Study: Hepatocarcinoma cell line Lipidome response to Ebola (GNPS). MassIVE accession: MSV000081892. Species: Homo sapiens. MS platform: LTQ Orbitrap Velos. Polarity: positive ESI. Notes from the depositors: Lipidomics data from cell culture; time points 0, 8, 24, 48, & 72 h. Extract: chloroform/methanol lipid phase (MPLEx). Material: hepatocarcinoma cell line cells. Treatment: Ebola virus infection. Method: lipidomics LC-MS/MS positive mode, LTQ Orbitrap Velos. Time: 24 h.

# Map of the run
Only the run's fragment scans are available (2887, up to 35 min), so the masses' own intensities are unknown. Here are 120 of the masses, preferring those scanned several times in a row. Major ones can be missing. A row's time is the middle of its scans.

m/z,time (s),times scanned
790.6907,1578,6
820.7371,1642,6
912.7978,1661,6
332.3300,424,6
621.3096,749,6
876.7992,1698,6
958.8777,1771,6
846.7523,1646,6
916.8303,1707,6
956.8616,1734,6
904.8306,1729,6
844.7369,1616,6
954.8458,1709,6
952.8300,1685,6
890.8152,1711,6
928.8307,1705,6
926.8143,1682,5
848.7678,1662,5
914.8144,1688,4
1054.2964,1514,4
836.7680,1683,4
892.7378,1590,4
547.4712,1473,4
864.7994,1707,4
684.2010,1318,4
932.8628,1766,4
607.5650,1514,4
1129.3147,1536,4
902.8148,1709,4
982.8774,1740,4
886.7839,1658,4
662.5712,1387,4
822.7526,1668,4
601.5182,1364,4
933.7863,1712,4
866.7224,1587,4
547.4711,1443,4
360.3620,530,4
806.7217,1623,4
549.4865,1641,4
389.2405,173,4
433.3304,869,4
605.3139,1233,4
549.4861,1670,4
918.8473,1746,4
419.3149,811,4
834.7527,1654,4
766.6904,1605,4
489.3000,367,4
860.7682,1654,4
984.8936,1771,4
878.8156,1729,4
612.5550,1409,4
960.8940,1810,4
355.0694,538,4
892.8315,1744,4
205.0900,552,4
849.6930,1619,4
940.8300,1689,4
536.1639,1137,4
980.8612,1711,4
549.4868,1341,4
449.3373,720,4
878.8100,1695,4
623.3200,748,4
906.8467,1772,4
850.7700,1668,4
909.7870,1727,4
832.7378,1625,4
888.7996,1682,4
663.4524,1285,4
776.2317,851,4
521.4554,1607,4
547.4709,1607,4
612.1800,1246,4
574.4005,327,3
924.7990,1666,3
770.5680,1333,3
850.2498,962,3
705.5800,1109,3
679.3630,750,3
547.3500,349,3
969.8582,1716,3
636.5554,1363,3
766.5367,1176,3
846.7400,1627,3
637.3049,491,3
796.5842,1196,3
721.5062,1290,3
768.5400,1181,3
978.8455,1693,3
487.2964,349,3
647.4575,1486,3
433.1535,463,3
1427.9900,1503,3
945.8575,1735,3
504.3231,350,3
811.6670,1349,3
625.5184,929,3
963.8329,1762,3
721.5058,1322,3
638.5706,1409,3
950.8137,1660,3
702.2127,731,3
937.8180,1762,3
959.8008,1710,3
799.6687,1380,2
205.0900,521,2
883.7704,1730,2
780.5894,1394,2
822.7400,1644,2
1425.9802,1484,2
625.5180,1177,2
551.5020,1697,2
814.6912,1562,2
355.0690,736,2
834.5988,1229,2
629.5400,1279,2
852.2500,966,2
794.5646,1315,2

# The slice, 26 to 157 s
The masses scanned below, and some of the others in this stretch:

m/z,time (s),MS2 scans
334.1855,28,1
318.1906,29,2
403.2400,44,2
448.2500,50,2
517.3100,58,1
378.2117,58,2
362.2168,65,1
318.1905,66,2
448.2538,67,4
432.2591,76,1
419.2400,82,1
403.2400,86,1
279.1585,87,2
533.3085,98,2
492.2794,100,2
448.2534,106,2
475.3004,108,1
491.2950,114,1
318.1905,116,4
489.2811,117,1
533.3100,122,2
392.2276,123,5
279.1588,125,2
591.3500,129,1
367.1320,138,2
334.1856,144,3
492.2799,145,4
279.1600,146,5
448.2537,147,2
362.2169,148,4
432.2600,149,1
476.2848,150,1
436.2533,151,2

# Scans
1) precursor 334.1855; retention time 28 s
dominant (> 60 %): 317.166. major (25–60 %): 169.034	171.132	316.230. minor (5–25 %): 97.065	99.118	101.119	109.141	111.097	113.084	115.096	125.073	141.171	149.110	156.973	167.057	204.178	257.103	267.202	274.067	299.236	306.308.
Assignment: Small ions: 167.057 C6H7N4O2+, 97.065 C6H9O+.

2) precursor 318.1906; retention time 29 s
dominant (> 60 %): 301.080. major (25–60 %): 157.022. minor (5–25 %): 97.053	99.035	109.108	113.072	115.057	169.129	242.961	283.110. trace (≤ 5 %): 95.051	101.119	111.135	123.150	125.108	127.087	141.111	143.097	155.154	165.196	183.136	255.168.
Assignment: Ion formula C15H28NO6+; adduct and structure open. This scan alone may not settle the call. Much of the strong signal is not assigned to this ion.

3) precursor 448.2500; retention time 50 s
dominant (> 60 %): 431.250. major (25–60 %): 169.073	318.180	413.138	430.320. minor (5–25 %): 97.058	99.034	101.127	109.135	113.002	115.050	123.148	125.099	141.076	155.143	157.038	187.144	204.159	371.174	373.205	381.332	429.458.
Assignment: Small ions: 155.143 C10H19O+, 115.050 C4H7N2O2+.

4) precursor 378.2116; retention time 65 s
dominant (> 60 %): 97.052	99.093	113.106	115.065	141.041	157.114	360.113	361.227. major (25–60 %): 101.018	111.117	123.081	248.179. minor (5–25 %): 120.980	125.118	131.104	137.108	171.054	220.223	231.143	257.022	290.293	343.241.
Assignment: Small ions: 137.108 C8H13N2+, 111.117 C8H15+.

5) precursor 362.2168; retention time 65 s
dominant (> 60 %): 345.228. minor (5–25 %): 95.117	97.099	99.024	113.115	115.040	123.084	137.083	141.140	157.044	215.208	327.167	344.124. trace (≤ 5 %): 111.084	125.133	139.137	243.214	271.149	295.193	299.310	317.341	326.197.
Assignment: Tentative composition C17H32NO7+. The call may need more than this one scan. Much of the strong signal is not assigned to this ion.

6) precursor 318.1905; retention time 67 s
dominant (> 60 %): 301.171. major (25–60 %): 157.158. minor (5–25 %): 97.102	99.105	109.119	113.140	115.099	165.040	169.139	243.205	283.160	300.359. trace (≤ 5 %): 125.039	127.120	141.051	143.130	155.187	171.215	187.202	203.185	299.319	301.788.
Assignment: Ion formula C15H28NO6+; adduct and structure open. This scan alone may not settle the call. Much of the strong signal is not assigned to this ion.

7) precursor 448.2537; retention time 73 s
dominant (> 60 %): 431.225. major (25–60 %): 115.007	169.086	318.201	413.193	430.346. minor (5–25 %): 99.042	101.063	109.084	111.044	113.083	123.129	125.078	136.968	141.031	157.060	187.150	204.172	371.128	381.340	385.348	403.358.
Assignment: Small ions: 169.086 C9H13O3+, 157.060 C6H9N2O3+, 113.083 C4H9N4+.

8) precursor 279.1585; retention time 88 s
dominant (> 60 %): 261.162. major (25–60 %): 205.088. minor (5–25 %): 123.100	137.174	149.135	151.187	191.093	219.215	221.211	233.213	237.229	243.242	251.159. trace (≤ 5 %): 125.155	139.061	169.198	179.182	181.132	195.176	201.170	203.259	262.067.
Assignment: Ion formula C16H23O4+; adduct and structure open. This scan alone may not settle the call. Much of the strong signal is not assigned to this ion.

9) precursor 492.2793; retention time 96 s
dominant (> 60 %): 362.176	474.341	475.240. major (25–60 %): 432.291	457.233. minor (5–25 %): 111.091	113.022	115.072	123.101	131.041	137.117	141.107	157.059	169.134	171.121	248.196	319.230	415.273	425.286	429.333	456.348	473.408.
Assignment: Ion formula C23H42NO10+; adduct and structure open. This scan alone may not settle the call. Much of the strong signal is not assigned to this ion.

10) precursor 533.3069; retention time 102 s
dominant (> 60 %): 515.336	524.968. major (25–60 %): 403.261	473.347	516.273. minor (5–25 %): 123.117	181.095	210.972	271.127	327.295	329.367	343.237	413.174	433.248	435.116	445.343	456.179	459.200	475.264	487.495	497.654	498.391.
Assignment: Tentative composition C28H46NaO8+. This scan alone may not settle the call. Much of the strong signal is not assigned to this ion.

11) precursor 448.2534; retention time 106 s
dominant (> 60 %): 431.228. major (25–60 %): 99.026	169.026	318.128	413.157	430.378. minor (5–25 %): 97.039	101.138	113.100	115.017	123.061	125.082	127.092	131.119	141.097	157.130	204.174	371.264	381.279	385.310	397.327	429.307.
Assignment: Mass differences fit NH3 to 431.228. Small ions: 125.082 C5H9N4+, 97.039 C4H5N2O+.

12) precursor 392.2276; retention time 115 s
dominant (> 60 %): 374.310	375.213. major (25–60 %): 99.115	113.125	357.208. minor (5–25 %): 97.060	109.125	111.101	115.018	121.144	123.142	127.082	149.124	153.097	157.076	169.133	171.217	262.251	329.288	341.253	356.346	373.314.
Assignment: Small ions: 169.133 C9H17N2O+, 157.076 C10H9N2+.

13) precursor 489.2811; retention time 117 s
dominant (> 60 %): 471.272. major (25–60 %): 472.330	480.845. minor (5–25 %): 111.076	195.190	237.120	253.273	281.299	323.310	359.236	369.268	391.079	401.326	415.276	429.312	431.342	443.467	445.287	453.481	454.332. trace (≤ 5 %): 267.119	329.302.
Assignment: Tentative composition C26H42NaO7+.

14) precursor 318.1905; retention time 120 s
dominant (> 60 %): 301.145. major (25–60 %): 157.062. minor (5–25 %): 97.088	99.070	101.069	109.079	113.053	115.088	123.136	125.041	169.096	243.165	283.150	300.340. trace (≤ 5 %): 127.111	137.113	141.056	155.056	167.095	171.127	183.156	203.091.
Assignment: Ion formula C15H28NO6+; adduct and structure open. This scan alone may not settle the call. Much of the strong signal is not assigned to this ion.

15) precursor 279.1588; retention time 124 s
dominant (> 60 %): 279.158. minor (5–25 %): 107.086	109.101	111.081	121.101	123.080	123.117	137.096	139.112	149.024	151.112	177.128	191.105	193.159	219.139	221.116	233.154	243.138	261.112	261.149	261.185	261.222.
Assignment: C16H23O4+; most likely C16H22O4 as [M+H]+. No structure assigned.
Peaks:
- 279.158 C16H23O4+ (precursor)
- 261.149 C16H21O3+ (loss of H2O)
- 243.138 C16H19O2+ (loss of 2 H2O)
- 233.154 C15H21O2+ (loss of CH2O2)
- 221.116 C13H17O3+ (loss of C3H6O)
- 193.159 C13H21O+ (loss of C3H2O3)
- 177.128 C12H17O+ (loss of C4H6O3)
- 151.112 C10H15O+ (loss of C6H8O3)
- 149.024 C8H5O3+ (loss of C8H18O)
- 139.112 C9H15O+ (loss of C7H8O3)
- 137.096 C9H13O+ (loss of C7H10O3)
- 123.117 C9H15+ (loss of C7H8O4)
- 123.080 C8H11O+ (loss of C8H12O3)
- 121.101 C9H13+ (loss of C7H10O4)
- 111.081 C7H11O+ (loss of C9H12O3)
- 109.101 C8H13+ (loss of C8H10O4)
- 107.086 C8H11+ (loss of C8H12O4)
Chance of each structure for C16H22O4 [M+H]+:
- Dibutyl phthalate, CCCCOC(=O)c1ccccc1C(=O)OCCCC (0.10)
- not listed (0.90)

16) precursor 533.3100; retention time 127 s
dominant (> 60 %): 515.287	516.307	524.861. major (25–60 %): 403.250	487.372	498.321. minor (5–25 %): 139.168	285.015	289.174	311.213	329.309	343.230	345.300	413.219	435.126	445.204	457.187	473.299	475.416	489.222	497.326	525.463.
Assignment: Tentative composition C30H45O8+. Much of the strong signal is not assigned to this ion.

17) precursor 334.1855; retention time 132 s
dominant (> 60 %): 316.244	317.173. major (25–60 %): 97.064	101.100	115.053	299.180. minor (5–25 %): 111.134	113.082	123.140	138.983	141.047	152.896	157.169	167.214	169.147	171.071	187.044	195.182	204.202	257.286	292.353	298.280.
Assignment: Tentative composition C15H28NO7+. The call may need more than this one scan. Much of the strong signal is not assigned to this ion.

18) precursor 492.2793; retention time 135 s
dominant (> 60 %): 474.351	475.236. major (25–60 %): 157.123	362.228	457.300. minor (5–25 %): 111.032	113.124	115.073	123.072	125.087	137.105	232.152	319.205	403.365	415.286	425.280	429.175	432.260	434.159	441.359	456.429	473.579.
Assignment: Ion formula C23H42NO10+; adduct and structure open. This scan alone may not settle the call. Much of the strong signal is not assigned to this ion.

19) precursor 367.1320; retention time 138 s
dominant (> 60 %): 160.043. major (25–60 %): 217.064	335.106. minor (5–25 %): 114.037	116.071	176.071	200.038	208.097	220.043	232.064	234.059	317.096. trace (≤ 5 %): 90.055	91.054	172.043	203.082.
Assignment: [M+H]+ of C17H22N2O5S, probably COC(=O)C(NC(=O)Cc1ccccc1)C1NC(C(=O)O)C(C)(C)S1. Likely class: Carboxylic acids and derivatives.
Peaks:
- 335.106 C16H19N2O4S+ (loss of CH4O)
- 317.096 C16H17N2O3S+
- 234.059 C12H12NO2S+ (loss of C5H11NO3)
- 232.064 C9H14NO4S+ (loss of C8H9NO)
- 220.043 C11H10NO2S+ (loss of C6H13NO3)
- 208.097 C11H14NO3+ (loss of C6H9NO2S)
- 203.082 C11H11N2O2+ (loss of C6H12O3S)
- 200.038 C8H10NO3S+ (loss of C9H13NO2)
- 176.071 C10H10NO2+ (loss of C7H13NO3S)
- 160.043 C6H10NO2S+
- 116.071 C5H10NO2+
- 114.037 C5H8NS+
Chance of each structure for C17H22N2O5S [M+H]+:
- COC(=O)C(NC(=O)Cc1ccccc1)C1NC(C(=O)O)C(C)(C)S1 (0.72)
- not listed (0.28)

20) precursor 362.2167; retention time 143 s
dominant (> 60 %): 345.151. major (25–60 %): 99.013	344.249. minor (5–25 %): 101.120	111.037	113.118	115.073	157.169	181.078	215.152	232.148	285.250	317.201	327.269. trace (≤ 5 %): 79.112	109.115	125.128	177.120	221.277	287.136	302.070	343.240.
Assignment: Ion formula C17H32NO7+; adduct and structure open. This scan alone may not settle the call. Much of the strong signal is not assigned to this ion.

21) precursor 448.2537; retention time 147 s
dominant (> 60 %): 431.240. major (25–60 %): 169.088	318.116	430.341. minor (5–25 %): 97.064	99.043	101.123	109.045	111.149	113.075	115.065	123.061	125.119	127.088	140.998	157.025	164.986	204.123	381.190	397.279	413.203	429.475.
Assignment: Tentative composition C21H38NO9+. Much of the strong signal is not assigned to this ion.

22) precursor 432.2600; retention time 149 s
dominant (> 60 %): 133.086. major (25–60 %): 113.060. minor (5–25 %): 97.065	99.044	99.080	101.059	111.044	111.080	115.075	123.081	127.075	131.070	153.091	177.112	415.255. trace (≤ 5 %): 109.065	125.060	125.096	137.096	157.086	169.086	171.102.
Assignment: Small ions: 133.086 C6H13O3+, 131.070 C6H11O3+, 127.075 C7H11O2+, 123.081 C8H11O+, 115.075 C6H11O2+, 113.060 C6H9O2+, 111.080 C7H11O+, 111.044 C6H7O2+, 101.059 C5H9O2+, 99.080 C6H11O+, 99.044 C5H7O2+, 97.065 C6H9O+. Often a marker: 133.086 (polyethylene glycol unit); isomers are possible. Candidate ion formulas, none certain: C21H38NO8+ 0.26.

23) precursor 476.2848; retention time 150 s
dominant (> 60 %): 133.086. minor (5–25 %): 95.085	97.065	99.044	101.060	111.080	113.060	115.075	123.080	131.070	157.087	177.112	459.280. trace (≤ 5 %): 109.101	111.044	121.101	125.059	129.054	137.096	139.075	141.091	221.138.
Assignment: Tentative composition C23H42NO9+.
Peaks:
- 177.112 C8H17O4+
- 157.087 C8H13O3+
- 133.086 C6H13O3+
- 131.070 C6H11O3+
- 123.080 C8H11O+
- 115.075 C6H11O2+
- 113.060 C6H9O2+
- 111.080 C7H11O+
- 111.044 C6H7O2+
- 101.060 C5H9O2+
- 99.044 C5H7O2+
- 97.065 C6H9O+
- 95.085 C7H11+

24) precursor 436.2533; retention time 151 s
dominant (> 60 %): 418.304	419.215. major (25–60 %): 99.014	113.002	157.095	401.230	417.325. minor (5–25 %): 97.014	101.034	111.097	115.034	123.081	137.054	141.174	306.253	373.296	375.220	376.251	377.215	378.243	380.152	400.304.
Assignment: Small ions: 123.081 C8H11O+, 101.034 C3H5N2O2+.

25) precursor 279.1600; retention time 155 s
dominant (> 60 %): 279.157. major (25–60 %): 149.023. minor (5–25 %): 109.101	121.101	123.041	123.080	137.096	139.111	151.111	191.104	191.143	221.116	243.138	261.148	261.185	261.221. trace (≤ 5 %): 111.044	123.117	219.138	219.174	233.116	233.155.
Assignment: C16H23O4+; most likely C16H22O4 as [M+H]+. No structure assigned. Likely class: Benzene and substituted derivatives.
Peaks:
- 279.157 C16H23O4+ (precursor)
- 261.148 C16H21O3+ (loss of H2O)
- 243.138 C16H19O2+ (loss of 2 H2O)
- 219.138 C14H19O2+ (loss of C2H4O2)
- 191.143 C13H19O+ (loss of C3H4O3)
- 151.111 C10H15O+ (loss of C6H8O3)
- 149.023 C8H5O3+ (loss of C8H18O)
- 139.111 C9H15O+ (loss of C7H8O3)
- 137.096 C9H13O+ (loss of C7H10O3)
- 123.117 C9H15+ (loss of C7H8O4)
- 123.080 C8H11O+ (loss of C8H12O3)
- 121.101 C9H13+ (loss of C7H10O4)
- 111.044 C6H7O2+ (loss of C10H16O2)
- 109.101 C8H13+ (loss of C8H10O4)

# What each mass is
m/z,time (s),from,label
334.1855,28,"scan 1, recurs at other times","unknown (perhaps background, or a peak's tail)"
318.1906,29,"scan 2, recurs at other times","probably C15H28NO6+ (the spectrum may be mixed) (perhaps background, or a peak's tail)"
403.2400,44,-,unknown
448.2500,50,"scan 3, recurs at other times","unknown (perhaps background, or a peak's tail)"
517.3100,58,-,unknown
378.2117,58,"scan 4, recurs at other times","unknown (perhaps background, or a peak's tail)"
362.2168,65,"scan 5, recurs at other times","tentatively C17H32NO7+ (the spectrum may be mixed) (perhaps background, or a peak's tail)"
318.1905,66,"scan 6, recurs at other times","probably C15H28NO6+ (the spectrum may be mixed) (perhaps background, or a peak's tail)"
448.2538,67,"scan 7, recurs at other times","unknown (perhaps background, or a peak's tail)"
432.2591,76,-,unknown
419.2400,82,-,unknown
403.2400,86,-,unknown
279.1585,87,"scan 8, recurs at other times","probably C16H23O4+ (the spectrum may be mixed) (perhaps background, or a peak's tail)"
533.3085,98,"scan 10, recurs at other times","tentatively C28H46NaO8+ (the spectrum may be mixed) (perhaps background, or a peak's tail)"
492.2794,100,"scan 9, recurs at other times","probably C23H42NO10+ (the spectrum may be mixed) (perhaps background, or a peak's tail)"
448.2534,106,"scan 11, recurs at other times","unknown (perhaps background, or a peak's tail)"
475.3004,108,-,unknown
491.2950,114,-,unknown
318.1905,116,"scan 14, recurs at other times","probably C15H28NO6+ (the spectrum may be mixed) (perhaps background, or a peak's tail)"
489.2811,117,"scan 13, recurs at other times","tentatively C26H42NaO7+ (perhaps background, or a peak's tail)"
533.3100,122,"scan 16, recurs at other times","tentatively C30H45O8+ (the spectrum may be mixed) (perhaps background, or a peak's tail)"
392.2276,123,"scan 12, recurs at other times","unknown (perhaps background, or a peak's tail)"
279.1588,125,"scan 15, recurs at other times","probably C16H22O4 [M+H]+ (perhaps background, or a peak's tail)"
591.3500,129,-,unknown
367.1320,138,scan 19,"likely COC(=O)C(NC(=O)Cc1ccccc1)C1NC(C(=O)O)C(C)(C)S1, C17H22N2O5S [M+H]+"
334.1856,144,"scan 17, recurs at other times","tentatively C15H28NO7+ (the spectrum may be mixed) (perhaps background, or a peak's tail)"
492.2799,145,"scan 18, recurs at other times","probably C23H42NO10+ (the spectrum may be mixed) (perhaps background, or a peak's tail)"
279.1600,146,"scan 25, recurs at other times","probably C16H22O4 [M+H]+ (perhaps background, or a peak's tail)"
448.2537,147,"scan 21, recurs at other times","tentatively C21H38NO9+ (the spectrum may be mixed) (perhaps background, or a peak's tail)"
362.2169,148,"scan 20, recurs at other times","probably C17H32NO7+ (the spectrum may be mixed) (perhaps background, or a peak's tail)"
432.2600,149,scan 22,unknown
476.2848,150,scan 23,tentatively C23H42NO9+
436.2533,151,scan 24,unknown